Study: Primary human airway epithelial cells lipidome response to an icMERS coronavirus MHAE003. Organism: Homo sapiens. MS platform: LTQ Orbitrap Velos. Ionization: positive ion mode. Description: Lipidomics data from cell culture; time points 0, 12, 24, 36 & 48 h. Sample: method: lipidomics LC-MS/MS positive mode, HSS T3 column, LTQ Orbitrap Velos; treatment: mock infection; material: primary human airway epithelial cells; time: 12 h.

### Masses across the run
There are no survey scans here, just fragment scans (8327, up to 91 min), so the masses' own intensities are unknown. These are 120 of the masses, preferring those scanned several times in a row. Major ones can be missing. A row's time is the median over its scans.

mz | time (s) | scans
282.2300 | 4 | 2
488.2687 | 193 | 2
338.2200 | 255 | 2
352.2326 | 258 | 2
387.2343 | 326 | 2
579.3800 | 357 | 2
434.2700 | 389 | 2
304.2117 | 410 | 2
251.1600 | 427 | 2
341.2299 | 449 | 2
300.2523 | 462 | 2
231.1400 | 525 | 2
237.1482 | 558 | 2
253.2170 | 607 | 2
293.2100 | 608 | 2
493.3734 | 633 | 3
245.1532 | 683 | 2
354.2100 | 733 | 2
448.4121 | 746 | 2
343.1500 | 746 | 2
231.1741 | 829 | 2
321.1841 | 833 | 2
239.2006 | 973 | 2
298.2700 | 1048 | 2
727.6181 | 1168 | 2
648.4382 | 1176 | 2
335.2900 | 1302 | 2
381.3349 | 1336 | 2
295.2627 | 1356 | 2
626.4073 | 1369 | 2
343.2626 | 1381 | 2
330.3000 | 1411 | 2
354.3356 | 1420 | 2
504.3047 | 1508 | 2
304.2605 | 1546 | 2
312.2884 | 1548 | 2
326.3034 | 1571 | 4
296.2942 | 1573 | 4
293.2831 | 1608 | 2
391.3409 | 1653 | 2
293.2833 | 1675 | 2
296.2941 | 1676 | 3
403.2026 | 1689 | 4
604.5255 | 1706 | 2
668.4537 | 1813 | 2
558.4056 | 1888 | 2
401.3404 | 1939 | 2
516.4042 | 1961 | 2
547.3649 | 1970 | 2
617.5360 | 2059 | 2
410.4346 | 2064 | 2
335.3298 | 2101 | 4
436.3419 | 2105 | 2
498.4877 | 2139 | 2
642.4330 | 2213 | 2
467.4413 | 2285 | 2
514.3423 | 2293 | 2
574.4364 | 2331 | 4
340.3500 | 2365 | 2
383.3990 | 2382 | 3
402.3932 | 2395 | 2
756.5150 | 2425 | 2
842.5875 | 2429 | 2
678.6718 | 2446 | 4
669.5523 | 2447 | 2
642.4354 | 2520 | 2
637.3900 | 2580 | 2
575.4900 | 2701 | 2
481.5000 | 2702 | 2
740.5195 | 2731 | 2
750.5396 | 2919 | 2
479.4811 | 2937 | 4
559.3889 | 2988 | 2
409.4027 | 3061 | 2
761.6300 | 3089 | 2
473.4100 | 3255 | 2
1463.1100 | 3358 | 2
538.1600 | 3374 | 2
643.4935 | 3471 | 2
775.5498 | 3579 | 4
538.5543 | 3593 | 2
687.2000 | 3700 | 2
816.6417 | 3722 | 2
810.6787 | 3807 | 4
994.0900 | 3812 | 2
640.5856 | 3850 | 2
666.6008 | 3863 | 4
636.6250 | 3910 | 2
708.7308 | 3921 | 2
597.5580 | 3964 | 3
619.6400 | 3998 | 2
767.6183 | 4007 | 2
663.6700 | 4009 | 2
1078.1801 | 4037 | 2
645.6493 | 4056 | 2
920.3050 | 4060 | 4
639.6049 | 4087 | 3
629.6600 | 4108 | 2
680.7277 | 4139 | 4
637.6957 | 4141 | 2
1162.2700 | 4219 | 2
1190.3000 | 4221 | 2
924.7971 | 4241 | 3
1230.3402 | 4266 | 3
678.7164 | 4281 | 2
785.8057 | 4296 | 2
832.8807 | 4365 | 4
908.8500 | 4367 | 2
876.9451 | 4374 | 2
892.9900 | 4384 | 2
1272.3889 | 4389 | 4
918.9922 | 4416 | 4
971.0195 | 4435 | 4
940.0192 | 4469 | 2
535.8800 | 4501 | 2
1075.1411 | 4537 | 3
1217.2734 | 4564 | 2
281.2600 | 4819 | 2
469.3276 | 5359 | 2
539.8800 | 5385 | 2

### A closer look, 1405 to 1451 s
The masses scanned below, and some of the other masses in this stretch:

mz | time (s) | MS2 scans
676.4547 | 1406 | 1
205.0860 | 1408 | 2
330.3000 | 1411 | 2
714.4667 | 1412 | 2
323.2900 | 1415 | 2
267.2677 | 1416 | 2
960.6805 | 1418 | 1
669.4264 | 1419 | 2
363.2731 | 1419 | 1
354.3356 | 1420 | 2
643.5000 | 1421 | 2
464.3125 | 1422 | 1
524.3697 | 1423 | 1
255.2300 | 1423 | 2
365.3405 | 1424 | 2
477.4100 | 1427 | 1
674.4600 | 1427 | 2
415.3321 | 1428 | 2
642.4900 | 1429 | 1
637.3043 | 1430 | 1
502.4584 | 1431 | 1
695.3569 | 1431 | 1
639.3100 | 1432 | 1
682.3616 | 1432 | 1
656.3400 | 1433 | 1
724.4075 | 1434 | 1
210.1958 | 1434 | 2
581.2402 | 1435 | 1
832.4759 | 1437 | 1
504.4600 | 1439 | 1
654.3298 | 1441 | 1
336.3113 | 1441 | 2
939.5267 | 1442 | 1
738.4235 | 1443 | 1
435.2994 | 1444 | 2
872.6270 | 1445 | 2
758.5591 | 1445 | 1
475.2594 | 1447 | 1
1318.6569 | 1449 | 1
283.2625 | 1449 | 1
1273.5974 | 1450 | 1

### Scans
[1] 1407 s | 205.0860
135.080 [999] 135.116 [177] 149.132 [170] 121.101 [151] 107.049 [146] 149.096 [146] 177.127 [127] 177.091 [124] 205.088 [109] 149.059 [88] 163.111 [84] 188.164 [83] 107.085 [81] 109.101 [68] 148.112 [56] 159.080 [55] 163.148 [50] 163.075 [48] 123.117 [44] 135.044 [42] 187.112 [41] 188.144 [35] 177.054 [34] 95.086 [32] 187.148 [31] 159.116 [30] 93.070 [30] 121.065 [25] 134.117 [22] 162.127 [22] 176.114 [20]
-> Composition C12H13O3+; not identified further.

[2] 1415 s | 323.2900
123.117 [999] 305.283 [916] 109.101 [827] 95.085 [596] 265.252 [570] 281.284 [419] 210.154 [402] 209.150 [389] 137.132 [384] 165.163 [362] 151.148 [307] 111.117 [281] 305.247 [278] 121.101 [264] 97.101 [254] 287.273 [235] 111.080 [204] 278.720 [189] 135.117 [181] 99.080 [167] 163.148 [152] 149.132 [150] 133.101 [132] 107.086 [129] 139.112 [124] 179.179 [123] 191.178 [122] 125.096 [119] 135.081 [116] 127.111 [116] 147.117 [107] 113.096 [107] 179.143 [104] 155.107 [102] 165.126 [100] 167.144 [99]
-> Fragments with one fitting formula: 123.117 C9H15+, 121.101 C9H13+, 111.117 C8H15+, 109.101 C8H13+, 95.085 C7H11+. No formula scored well. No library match.

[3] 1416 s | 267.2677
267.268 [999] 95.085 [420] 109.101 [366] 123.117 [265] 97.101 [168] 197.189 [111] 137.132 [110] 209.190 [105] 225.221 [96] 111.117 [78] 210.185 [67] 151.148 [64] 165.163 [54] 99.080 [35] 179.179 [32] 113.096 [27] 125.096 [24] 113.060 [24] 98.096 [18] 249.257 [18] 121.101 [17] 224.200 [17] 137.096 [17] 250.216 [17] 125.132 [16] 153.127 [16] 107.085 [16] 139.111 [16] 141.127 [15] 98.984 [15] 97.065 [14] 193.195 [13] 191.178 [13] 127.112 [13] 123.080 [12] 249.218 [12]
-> Ion C18H35O+, likely [M+H]+ of C18H34O; structure open.

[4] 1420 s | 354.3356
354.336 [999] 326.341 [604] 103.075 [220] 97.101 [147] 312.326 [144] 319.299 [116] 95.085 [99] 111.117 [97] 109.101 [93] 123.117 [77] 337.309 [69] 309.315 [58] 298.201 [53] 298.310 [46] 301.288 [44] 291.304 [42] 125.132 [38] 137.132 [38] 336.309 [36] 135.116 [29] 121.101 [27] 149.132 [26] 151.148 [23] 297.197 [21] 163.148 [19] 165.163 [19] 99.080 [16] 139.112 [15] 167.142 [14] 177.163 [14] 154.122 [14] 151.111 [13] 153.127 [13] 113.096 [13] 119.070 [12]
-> Assigned ions: 326.341 C21H44NO+, 103.075 C5H11O2+. Ion C22H44NO2+, likely [M+H]+ of C22H43NO2; structure open.

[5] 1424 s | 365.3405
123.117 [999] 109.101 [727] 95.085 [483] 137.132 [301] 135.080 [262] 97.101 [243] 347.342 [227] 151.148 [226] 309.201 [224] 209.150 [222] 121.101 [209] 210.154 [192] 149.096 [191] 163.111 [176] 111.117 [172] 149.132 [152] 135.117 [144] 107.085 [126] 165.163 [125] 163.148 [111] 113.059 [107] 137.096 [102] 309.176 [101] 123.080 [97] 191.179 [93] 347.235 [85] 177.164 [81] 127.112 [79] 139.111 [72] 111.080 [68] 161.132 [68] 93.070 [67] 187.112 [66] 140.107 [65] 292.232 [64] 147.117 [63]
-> Peaks explained: 137.132 C10H17+, 135.080 C9H11O+, 123.117 C9H15+, 109.101 C8H13+, 97.101 C7H13+, 95.085 C7H11+. Ion C24H45O2+, likely [M+H]+ of C24H44O2; structure open.

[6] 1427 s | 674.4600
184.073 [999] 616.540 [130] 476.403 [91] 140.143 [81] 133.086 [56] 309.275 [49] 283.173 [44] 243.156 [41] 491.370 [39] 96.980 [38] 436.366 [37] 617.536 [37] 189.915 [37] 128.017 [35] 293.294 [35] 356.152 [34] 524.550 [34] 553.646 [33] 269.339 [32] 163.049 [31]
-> Fragments with one fitting formula: 140.143 C9H18N+, 133.086 C6H13O3+. No formula scored well. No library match.

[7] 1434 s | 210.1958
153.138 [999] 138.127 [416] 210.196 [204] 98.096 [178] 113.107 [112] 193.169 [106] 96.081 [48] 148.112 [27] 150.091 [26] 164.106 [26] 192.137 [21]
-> Ion C12H24N3+, likely [M+H]+ of C12H23N3; structure open.

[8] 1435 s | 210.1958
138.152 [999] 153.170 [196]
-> Composition C12H24N3+; not identified further. A better scan would help confirm this. Some main peaks are unassigned, so the spectrum may be mixed.

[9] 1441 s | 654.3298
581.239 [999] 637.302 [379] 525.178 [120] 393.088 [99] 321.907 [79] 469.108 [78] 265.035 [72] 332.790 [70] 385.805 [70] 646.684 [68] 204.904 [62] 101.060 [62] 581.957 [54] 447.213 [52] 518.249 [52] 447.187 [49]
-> Precursor loses NH3 to 637.302. Peaks explained: 637.302 C33H51O8P2+, 581.239 C29H43O8P2+. Tentative composition C33H54NO8P2+.
Chance of each structure for C33H50O8P2 [M+NH4]+:
  CC(C)(C)c1ccc(OP2(=O)OCC3(CO2)COP(=O)(Oc2ccc(C(C)(C)C)cc2C(C)(C)C)OC3)c(C(C)(C)C)c1, p=33%
  not listed, p=67%

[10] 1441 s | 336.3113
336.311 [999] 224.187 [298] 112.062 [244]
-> [M+H]+ of C19H37N5; best candidate, uncertain: CC(C)(C)CC(C)(C)Nc1ncnc(NC(C)(C)CC(C)(C)C)n1.
Chance of each structure for C19H37N5 [M+H]+:
  CC(C)(C)CC(C)(C)Nc1ncnc(NC(C)(C)CC(C)(C)C)n1, p=51%
  2-N,4-N-bis(2-ethylhexyl)-1,3,5-triazine-2,4-diamine, CCCCC(CC)CNc1ncnc(NCC(CC)CCCC)n1, p=6%
  CCC(C)(C)C(C)(C)Nc1ncnc(NC(C)(C)C(C)(C)CC)n1, p=3%
  not listed, p=40%

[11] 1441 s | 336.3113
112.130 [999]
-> Composition C19H38N5+; not identified further. A better scan would help confirm this. Some main peaks are unassigned, so the spectrum may be mixed.

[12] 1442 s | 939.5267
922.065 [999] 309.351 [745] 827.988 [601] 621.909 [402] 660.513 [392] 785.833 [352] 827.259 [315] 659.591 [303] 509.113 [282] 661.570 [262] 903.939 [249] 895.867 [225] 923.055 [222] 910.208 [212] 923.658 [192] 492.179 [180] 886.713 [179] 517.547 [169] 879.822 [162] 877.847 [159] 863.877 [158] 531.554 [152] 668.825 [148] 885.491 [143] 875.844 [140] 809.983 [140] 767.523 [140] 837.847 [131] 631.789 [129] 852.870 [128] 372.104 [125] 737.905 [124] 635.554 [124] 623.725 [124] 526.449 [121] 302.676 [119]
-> Tentative composition C47H80NaO17+.

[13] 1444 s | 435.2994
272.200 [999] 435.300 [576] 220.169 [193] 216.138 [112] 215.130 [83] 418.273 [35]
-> Ion C28H39N2O2+, likely [M+H]+ of C28H38N2O2; structure open.

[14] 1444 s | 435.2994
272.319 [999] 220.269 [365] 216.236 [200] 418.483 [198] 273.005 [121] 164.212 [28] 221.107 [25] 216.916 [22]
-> Composition C28H39N2O2+; not identified further. A better scan would help confirm this. Some main peaks are unassigned, so the spectrum may be mixed.

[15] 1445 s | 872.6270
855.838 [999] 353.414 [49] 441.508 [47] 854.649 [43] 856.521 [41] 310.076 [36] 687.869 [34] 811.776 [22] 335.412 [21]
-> Composition C44H90NO15+; not identified further. A better scan would help confirm this. Some main peaks are unassigned, so the spectrum may be mixed.

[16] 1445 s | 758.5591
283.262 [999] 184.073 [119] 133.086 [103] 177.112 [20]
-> Fragment formulas: 283.262 C18H35O2+, 133.086 C6H13O3+. Likely CCCCCCCCCCCCCCCC(=O)OCCOCCOCCOCCOCCOCCOCCOCCOCCOCCOCCO or a close isomer (C38H76O13, [M+NH4]+).

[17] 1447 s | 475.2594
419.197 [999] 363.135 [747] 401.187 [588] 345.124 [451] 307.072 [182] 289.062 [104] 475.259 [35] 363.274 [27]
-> Precursor loses C4H8 to 419.197. Tentative formulas, best first: C26H39N2O4S+ 0.29. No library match.

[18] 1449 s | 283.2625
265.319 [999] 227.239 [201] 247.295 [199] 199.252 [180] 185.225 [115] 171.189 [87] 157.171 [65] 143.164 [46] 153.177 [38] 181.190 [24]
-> Composition C18H35O2+; not identified further. A better scan would help confirm this. Some main peaks are unassigned, so the spectrum may be mixed.

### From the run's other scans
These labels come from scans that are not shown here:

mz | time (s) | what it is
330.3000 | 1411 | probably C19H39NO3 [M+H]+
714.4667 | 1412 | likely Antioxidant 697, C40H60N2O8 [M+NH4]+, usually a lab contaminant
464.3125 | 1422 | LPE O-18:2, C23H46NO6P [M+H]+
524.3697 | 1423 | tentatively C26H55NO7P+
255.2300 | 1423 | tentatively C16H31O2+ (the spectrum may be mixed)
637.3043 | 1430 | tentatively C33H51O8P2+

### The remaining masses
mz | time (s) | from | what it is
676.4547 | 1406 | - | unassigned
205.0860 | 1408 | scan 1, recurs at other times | C12H13O3+ (perhaps background, or a peak's tail)
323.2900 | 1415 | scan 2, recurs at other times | unassigned (perhaps background, or a peak's tail)
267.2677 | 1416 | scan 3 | probably C18H34O [M+H]+
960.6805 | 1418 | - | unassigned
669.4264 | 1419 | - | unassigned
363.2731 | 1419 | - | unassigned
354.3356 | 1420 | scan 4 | probably C22H43NO2 [M+H]+
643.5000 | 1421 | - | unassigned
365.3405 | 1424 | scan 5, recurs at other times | probably C24H44O2 [M+H]+ (perhaps background, or a peak's tail)
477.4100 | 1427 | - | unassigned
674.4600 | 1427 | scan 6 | unassigned
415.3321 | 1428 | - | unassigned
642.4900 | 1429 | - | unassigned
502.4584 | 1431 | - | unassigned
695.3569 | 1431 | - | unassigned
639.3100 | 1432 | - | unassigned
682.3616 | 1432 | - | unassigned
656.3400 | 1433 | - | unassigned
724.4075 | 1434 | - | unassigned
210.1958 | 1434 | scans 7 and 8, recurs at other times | probably C12H23N3 [M+H]+ (perhaps background, or a peak's tail)
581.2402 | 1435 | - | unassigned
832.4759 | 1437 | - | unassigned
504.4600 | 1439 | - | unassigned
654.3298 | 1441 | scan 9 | tentatively C33H54NO8P2+
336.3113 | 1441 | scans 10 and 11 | tentatively CC(C)(C)CC(C)(C)Nc1ncnc(NC(C)(C)CC(C)(C)C)n1, C19H37N5 [M+H]+, usually a lab contaminant
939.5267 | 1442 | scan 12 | tentatively C47H80NaO17+
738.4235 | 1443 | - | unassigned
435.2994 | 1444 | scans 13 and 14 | probably C28H38N2O2 [M+H]+
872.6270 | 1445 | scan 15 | probably C44H90NO15+ (the spectrum may be mixed)
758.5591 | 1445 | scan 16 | likely CCCCCCCCCCCCCCCC(=O)OCCOCCOCCOCCOCCOCCOCCOCCOCCOCCOCCO or an isomer, C38H76O13 [M+NH4]+, usually a lab contaminant
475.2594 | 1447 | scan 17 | unassigned
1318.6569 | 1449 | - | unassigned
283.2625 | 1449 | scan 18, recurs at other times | probably C18H35O2+ (the spectrum may be mixed) (perhaps background, or a peak's tail)
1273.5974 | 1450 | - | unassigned